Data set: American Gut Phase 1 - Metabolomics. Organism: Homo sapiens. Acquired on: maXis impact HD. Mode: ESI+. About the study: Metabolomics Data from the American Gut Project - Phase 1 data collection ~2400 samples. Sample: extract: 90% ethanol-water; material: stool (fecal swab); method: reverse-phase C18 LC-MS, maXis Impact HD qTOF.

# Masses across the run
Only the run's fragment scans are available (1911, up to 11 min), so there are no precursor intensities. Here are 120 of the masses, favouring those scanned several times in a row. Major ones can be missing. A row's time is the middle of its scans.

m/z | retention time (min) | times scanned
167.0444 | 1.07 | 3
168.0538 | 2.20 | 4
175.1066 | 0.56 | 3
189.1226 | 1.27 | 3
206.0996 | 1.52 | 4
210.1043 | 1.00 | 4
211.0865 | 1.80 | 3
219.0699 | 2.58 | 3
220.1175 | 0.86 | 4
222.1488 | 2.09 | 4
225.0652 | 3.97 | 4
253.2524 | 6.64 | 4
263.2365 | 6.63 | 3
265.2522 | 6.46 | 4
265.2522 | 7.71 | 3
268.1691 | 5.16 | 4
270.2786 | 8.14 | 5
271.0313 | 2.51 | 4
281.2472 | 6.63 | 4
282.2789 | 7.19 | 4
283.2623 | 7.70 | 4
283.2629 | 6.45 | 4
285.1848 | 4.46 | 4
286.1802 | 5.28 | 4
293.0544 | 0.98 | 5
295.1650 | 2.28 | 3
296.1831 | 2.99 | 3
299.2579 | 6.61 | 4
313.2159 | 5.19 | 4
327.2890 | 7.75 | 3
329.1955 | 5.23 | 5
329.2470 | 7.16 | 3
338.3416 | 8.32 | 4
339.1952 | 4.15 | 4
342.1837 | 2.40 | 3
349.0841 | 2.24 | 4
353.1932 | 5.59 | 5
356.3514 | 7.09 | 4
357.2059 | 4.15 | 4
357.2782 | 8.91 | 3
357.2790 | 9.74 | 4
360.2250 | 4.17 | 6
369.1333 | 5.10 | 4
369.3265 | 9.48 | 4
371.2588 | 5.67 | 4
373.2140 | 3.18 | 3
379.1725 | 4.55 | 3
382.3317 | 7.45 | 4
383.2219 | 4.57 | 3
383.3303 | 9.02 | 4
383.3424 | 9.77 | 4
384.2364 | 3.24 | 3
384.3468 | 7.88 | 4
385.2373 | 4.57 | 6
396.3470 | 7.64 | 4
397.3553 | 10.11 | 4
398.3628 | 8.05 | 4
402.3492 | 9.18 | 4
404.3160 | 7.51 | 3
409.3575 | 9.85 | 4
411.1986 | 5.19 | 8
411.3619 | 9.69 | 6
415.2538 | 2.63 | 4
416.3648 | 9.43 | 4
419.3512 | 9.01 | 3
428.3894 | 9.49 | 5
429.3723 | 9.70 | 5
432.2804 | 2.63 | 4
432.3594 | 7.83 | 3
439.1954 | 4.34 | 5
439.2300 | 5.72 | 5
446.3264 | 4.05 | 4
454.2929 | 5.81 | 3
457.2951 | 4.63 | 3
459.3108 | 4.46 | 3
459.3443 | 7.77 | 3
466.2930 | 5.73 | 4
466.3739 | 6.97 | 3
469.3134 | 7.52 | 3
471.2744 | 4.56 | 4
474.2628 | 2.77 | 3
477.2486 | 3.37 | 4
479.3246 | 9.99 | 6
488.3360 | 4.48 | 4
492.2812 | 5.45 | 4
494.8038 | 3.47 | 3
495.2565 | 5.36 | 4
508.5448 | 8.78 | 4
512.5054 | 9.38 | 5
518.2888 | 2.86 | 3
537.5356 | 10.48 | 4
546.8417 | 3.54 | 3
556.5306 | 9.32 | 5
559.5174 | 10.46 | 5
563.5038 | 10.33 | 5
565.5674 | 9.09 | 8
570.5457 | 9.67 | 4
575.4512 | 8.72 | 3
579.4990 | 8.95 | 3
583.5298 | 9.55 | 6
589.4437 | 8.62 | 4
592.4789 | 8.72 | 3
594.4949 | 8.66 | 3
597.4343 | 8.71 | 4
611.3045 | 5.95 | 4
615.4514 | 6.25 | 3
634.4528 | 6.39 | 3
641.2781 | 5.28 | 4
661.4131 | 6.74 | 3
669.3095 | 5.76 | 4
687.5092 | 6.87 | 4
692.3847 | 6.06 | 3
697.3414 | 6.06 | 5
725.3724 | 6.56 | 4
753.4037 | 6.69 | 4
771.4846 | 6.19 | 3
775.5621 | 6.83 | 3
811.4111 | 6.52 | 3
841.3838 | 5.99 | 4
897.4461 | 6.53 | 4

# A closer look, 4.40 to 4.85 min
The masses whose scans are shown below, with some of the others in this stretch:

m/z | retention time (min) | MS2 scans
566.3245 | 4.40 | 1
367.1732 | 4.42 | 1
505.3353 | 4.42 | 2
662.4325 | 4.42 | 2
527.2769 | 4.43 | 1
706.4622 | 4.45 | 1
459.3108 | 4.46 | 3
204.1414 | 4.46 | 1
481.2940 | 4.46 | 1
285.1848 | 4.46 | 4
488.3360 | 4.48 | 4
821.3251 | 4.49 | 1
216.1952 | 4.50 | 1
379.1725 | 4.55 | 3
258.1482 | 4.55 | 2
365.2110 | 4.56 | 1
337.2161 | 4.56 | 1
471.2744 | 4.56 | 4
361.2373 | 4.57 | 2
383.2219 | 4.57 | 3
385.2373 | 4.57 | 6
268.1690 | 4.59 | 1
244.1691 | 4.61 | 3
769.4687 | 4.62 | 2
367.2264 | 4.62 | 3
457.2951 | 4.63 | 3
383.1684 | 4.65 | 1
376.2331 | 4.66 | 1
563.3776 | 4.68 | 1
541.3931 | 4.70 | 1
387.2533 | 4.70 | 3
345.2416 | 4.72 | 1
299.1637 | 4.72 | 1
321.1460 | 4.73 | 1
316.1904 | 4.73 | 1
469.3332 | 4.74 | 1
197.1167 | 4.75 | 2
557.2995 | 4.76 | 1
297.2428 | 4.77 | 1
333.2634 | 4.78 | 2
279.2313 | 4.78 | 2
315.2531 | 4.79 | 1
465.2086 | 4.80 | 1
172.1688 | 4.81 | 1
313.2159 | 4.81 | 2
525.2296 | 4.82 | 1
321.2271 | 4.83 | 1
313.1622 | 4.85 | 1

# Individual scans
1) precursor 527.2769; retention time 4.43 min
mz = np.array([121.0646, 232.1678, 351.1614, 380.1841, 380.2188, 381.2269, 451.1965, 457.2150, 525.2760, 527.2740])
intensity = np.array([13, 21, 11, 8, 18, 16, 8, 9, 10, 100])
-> Fragments with one fitting formula: 121.0646 C8H9O+. Formula candidates: C26H43N2O7S+ 0.09. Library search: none.

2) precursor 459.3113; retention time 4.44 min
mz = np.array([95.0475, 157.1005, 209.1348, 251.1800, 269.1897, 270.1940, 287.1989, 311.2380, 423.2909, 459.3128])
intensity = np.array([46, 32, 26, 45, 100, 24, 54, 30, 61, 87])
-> Fragments with one fitting formula: 157.1005 C12H13+. Formula: undetermined. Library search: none.

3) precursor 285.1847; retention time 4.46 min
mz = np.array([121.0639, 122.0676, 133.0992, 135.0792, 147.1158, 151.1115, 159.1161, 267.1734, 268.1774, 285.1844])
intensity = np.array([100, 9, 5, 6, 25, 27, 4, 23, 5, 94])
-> Mass differences fit H2O to 267.1734. Likely Androsta-1,4-Dien-3,17-Dione, CC12C=CC(=O)C=C1CCC1C2CCC2(C)C(=O)CCC12 (C19H24O2, [M+H]+). (p = 0.76). Class: Steroids and steroid derivatives.
Ranked candidates for C19H24O2 [M+H]+:
  0.76 Androsta-1,4-Dien-3,17-Dione, CC12C=CC(=O)C=C1CCC1C2CCC2(C)C(=O)CCC12
  0.10 CC12CCC3C(CCC4=CC(=O)C=CC43C)C1CC(=O)C2
  0.14 something else

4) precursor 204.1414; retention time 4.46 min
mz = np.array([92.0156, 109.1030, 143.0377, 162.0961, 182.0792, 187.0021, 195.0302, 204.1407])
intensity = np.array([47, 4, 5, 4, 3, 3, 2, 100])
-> Likely formula C10H21NOS ([M+H]+, ion C10H22NOS+). (p = 0.97).
Ranked candidates for C10H21NOS [M+H]+:
  0.11 Pebulate, CCCCN(CC)C(=O)SCCC
  0.89 something else

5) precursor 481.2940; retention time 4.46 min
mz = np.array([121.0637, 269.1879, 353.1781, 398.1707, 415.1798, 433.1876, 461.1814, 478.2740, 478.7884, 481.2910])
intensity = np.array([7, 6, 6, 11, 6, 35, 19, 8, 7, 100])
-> Ion formula C28H42NaO5+; adduct and structure open. Another ion of the same compound would help confirm this.

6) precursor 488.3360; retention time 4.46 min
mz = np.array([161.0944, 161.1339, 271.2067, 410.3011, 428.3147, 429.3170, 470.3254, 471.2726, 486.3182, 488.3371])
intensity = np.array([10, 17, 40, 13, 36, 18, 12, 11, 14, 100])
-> Mass differences fit C2H4O2 to 428.3147. Tentative composition C29H46NO5+.

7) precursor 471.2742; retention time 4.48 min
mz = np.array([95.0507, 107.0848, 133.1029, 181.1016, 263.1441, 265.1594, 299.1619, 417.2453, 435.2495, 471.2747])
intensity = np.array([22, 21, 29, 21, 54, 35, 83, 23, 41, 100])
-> Fragments with one fitting formula: 107.0848 C8H11+. Formula: undetermined. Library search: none.

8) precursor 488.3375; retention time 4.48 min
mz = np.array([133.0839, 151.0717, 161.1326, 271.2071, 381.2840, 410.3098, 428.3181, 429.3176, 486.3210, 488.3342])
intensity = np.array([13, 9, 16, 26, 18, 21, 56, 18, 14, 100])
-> Tentative composition C29H46NO5+.

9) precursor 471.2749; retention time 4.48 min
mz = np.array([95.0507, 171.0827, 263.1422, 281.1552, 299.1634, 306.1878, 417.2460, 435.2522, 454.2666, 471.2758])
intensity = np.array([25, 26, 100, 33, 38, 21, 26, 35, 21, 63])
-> Mass differences fit 2 H2O to 435.2522. Formula: undetermined. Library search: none.

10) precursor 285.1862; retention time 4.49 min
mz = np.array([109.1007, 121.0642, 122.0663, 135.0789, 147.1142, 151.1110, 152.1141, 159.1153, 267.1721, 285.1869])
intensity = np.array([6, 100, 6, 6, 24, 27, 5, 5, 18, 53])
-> Fragments with one fitting formula: 151.1110 C10H15O+, 121.0642 C8H9O+, 109.1007 C8H13+. Formula: undetermined. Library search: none.

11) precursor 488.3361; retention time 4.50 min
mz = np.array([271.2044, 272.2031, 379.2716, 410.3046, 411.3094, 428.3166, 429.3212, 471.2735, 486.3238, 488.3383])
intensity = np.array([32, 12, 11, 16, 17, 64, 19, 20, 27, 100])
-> Formula: undetermined. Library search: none.

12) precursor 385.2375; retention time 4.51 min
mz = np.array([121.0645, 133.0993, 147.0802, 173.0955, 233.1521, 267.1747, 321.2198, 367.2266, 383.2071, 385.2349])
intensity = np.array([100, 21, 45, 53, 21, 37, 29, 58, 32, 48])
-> Mass differences fit H2O to 367.2266, CH2O2 + H2O to 321.2198. Likely formula C24H32O4 ([M+H]+, ion C24H33O4+). (p = 0.79). Class: Steroids and steroid derivatives.
Ranked candidates for C24H32O4 [M+H]+:
  0.10 CC(C=CC(=O)O)C1CCC2C3CCC4=CC(=O)C=CC4(C)C3CC(O)C12C
  0.09 CC12C=CC(=O)C=C1CCC1C2CCC2(C)C1C1CCC1C2(O)CCC(=O)O
  0.03 CC(=O)C1(C(C)C(=O)O)CCC2C3CCC4=CC(=O)C=CC4(C)C3CCC21C
  0.78 something else

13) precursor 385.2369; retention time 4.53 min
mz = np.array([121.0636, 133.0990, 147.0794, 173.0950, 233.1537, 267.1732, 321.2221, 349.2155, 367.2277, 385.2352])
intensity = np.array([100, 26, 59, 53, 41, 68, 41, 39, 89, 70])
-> Mass differences fit 2 H2O to 349.2155. Fragments: 267.1732 C19H23O+, 173.0950 C12H13O+, 147.0794 C10H11O+, 121.0636 C8H9O+. Likely formula C24H32O4 ([M+H]+, ion C24H33O4+). (p = 0.81). Class: Steroids and steroid derivatives.
Ranked candidates for C24H32O4 [M+H]+:
  0.10 CC(C=CC(=O)O)C1CCC2C3CCC4=CC(=O)C=CC4(C)C3CC(O)C12C
  0.09 CC12C=CC(=O)C=C1CCC1C2CCC2(C)C1C1CCC1C2(O)CCC(=O)O
  0.03 CC(=O)C1(C(C)C(=O)O)CCC2C3CCC4=CC(=O)C=CC4(C)C3CCC21C
  0.78 something else

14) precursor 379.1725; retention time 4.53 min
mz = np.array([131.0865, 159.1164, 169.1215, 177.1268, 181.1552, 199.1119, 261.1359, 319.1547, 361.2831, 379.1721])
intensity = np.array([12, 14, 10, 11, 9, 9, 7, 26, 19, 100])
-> Tentative composition C18H28NaO7+. A better scan would help confirm this.

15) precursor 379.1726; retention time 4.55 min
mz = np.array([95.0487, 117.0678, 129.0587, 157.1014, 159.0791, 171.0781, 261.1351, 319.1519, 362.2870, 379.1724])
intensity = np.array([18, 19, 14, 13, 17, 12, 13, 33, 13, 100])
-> Tentative composition C18H28NaO7+. A better scan would help confirm this.

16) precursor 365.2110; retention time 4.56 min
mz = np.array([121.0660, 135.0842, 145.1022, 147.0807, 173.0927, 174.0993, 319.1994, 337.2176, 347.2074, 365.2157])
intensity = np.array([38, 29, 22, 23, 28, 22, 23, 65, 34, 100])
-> Formula: undetermined. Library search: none.

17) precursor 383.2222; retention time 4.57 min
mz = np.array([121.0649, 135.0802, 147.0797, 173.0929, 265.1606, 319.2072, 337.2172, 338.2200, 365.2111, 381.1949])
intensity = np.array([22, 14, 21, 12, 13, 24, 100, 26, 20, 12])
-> Mass differences fit H2O to 365.2111. Ion formula C24H31O4+; adduct and structure open. A better scan would help confirm this.

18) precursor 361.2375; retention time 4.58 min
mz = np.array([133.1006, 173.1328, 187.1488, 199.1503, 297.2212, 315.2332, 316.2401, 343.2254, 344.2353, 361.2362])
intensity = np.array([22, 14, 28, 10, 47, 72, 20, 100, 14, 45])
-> Mass differences fit H2O to 343.2254, CH2O2 + H2O to 297.2212. Ion formula C22H33O4+; adduct and structure open. A better scan would help confirm this.

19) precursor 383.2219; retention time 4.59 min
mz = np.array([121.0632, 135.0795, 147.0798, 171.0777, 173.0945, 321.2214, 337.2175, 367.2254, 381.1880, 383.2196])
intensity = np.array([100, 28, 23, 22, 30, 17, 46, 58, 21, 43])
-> Tentative composition C24H31O4+. A better scan would help confirm this.

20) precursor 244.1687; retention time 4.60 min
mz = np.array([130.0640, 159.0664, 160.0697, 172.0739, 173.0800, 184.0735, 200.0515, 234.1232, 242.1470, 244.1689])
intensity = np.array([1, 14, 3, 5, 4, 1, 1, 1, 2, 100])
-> Likely HHQ, CCCCCCCc1cc(=O)c2ccccc2[nH]1 (C16H21NO, [M+H]+). (p = 0.87). Class: Quinolines and derivatives. A better scan would help confirm this.
Ranked candidates for C16H21NO [M+H]+:
  0.87 HHQ, CCCCCCCc1cc(=O)c2ccccc2[nH]1
  0.13 something else

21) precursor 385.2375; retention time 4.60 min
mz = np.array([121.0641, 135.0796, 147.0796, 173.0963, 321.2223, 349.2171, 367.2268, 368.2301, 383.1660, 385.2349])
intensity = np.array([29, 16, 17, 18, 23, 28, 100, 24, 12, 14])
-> Ion formula C24H33O4+; adduct and structure open. A better scan would help confirm this.

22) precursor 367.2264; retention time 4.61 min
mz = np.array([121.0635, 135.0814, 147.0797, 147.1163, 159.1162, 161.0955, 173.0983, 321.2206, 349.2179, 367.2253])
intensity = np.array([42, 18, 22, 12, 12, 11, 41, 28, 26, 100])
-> Comes out with scan 12, and together they fit one molecule, C24H32O4, as [M+H]+ there and [M+H-H2O]+ here. So this ion is probably C24H31O3+.

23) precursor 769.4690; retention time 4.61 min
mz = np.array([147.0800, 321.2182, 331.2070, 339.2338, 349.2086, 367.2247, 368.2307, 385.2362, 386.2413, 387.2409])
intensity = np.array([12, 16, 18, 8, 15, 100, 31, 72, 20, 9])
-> Elutes with scan 12, and together they fit one molecule, C24H32O4, as [M+H]+ there and [2M+H]+ here. That would make the ion C48H65O8+.

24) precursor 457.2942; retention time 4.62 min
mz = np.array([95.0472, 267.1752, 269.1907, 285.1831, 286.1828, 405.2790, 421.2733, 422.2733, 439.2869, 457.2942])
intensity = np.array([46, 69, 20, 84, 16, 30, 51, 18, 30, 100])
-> Ion formula C28H41O5+; adduct and structure open.

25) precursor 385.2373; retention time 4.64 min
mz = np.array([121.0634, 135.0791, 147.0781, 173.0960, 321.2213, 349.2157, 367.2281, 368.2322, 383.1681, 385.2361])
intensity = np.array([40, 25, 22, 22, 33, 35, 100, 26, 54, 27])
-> Mass differences fit 2 H2O to 349.2157, CH2O2 + H2O to 321.2213. Tentative composition C24H33O4+. A better scan would help confirm this.

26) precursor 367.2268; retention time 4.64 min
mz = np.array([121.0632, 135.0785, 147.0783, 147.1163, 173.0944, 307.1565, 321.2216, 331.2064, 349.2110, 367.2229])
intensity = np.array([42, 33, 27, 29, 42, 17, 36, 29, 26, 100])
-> Elutes with scan 12, and together they fit one molecule, C24H32O4, as [M+H]+ there and [M+H-H2O]+ here. That would make the ion C24H31O3+.

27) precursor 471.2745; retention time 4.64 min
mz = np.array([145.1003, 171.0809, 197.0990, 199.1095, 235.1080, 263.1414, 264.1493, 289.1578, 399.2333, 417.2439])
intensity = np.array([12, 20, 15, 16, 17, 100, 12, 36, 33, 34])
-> Tentative composition C28H39O6+.

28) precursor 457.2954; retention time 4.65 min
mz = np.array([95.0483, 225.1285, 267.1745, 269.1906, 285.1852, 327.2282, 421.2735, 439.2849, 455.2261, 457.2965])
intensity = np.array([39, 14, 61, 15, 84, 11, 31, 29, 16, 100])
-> Mass differences fit 2 H2O to 421.2735. Formula candidates: C23H46NaO5S+ 0.15. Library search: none.

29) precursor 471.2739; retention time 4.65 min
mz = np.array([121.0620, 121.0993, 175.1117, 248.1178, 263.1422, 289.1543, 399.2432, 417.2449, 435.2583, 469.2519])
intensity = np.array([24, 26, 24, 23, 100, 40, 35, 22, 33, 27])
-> Ion formula C28H39O6+; adduct and structure open. A better scan would help confirm this. Much of the strong signal is not assigned to this ion.

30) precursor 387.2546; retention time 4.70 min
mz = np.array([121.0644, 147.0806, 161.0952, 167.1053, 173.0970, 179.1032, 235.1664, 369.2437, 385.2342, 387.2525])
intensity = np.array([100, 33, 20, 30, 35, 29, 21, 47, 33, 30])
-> Mass differences fit H2O to 369.2437. Tentative composition C24H35O4+. A better scan would help confirm this.

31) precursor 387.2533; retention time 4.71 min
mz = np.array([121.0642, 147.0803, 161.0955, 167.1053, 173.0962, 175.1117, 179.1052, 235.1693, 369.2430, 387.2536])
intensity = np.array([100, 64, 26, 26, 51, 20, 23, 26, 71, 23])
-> Tentative composition C24H35O4+. A better scan would help confirm this. (p = 0.87).
Ranked candidates for C24H34O4 [M+H]+:
  0.10 3,12-Dioxochol-4-en-24-oic Acid, CC(CCC(=O)O)C1CCC2C3CCC4=CC(=O)CCC4(C)C3CC(=O)C12C
  0.07 3,12-Dioxo-5beta-chol-8(14)-en-24-oic Acid, CC(CCC(=O)O)C1CCC2=C3CCC4CC(=O)CCC4(C)C3CC(=O)C21C
  0.07 7,12-Dioxochol-5-en-24-oic Acid, CC(CCC(=O)O)C1CCC2C3C(=O)C=C4CCCCC4(C)C3CC(=O)C12C
  0.05 CC(CCC(=O)O)C1CCC2C3C(O)=CC4=CC(=O)CCC4(C)C3CCC12C
  0.04 3,12-Dioxo-5beta-chol-7-en-24-oic Acid, CC(CCC(=O)O)C1CCC2C3=CCC4CC(=O)CCC4(C)C3CC(=O)C21C
  0.67 something else

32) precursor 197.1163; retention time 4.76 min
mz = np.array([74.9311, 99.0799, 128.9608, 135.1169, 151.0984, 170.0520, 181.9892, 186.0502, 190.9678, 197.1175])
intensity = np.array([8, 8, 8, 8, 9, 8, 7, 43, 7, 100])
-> Tentative composition C11H17O3+. A better scan would help confirm this.

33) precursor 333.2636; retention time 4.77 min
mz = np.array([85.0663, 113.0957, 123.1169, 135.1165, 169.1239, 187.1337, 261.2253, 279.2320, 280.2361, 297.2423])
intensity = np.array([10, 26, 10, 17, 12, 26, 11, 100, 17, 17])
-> Mass differences fit 2 H2O to 297.2423, 3 H2O to 279.2320. Ion formula C18H37O5+; adduct and structure open. A better scan would help confirm this.

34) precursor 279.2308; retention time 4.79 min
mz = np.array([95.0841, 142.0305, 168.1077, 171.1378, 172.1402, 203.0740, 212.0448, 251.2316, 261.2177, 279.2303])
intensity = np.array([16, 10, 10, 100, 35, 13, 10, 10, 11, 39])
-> Tentative composition C18H31O2+. (p = 0.86)

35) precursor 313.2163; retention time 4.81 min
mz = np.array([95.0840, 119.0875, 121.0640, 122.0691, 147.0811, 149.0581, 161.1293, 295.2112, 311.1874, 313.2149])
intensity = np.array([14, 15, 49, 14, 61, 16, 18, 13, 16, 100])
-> Fragment formulas: 149.0581 C9H9O2+, 121.0640 C8H9O+. Likely formula C21H28O2 ([M+H]+, ion C21H29O2+).

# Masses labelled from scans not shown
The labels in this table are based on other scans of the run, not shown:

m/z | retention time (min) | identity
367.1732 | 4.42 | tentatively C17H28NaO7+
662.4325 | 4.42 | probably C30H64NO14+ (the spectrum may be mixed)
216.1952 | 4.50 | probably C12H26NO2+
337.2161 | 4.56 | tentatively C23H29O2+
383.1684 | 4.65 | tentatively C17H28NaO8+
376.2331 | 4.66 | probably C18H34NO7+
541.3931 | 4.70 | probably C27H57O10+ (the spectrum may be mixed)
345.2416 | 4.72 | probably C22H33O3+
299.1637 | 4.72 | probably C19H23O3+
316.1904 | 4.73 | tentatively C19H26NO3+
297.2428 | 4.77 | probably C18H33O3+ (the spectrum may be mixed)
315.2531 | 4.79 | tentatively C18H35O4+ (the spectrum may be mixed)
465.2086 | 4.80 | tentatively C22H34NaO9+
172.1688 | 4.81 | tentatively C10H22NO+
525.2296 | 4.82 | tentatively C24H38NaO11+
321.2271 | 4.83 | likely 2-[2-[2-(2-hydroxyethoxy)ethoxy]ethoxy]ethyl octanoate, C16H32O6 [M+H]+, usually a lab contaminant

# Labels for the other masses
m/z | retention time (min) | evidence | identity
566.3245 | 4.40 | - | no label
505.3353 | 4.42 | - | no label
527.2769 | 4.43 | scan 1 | no label
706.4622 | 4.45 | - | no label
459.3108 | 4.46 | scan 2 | no label
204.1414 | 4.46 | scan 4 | probably C10H21NOS [M+H]+
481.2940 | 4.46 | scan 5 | probably C28H42NaO5+
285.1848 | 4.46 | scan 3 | likely Androsta-1,4-Dien-3,17-Dione, C19H24O2 [M+H]+
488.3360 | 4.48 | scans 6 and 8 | tentatively C29H46NO5+
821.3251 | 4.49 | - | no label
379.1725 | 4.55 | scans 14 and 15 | tentatively C18H28NaO7+
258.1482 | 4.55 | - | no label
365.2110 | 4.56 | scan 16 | no label
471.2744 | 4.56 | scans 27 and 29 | tentatively C28H39O6+
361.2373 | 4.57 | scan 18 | probably C22H33O4+
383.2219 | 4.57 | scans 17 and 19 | probably C24H31O4+
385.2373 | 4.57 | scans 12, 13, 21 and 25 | probably C24H32O4 [M+H]+
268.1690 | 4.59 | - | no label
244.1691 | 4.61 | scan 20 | likely HHQ, C16H21NO [M+H]+
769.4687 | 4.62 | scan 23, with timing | probably [2M+H]+ of the molecule that gives 385.2373 (C24H32O4)
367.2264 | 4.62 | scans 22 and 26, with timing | probably [M+H-H2O]+ of the molecule that gives 385.2373 (C24H32O4)
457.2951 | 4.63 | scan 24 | probably C28H41O5+
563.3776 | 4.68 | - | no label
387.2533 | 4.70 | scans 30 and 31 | tentatively C24H35O4+
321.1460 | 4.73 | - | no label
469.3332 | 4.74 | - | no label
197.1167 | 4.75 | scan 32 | tentatively C11H17O3+
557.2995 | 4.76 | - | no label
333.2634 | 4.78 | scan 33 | probably C18H37O5+
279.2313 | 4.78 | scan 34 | tentatively C18H31O2+
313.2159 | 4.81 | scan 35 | probably C21H28O2 [M+H]+
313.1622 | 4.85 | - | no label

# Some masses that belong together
- At 4.57 min, 3 masses probably come from one molecule, C24H32O4: 385.2373 [M+H]+, 367.2264 [M+H-H2O]+ and 769.4687 [2M+H]+.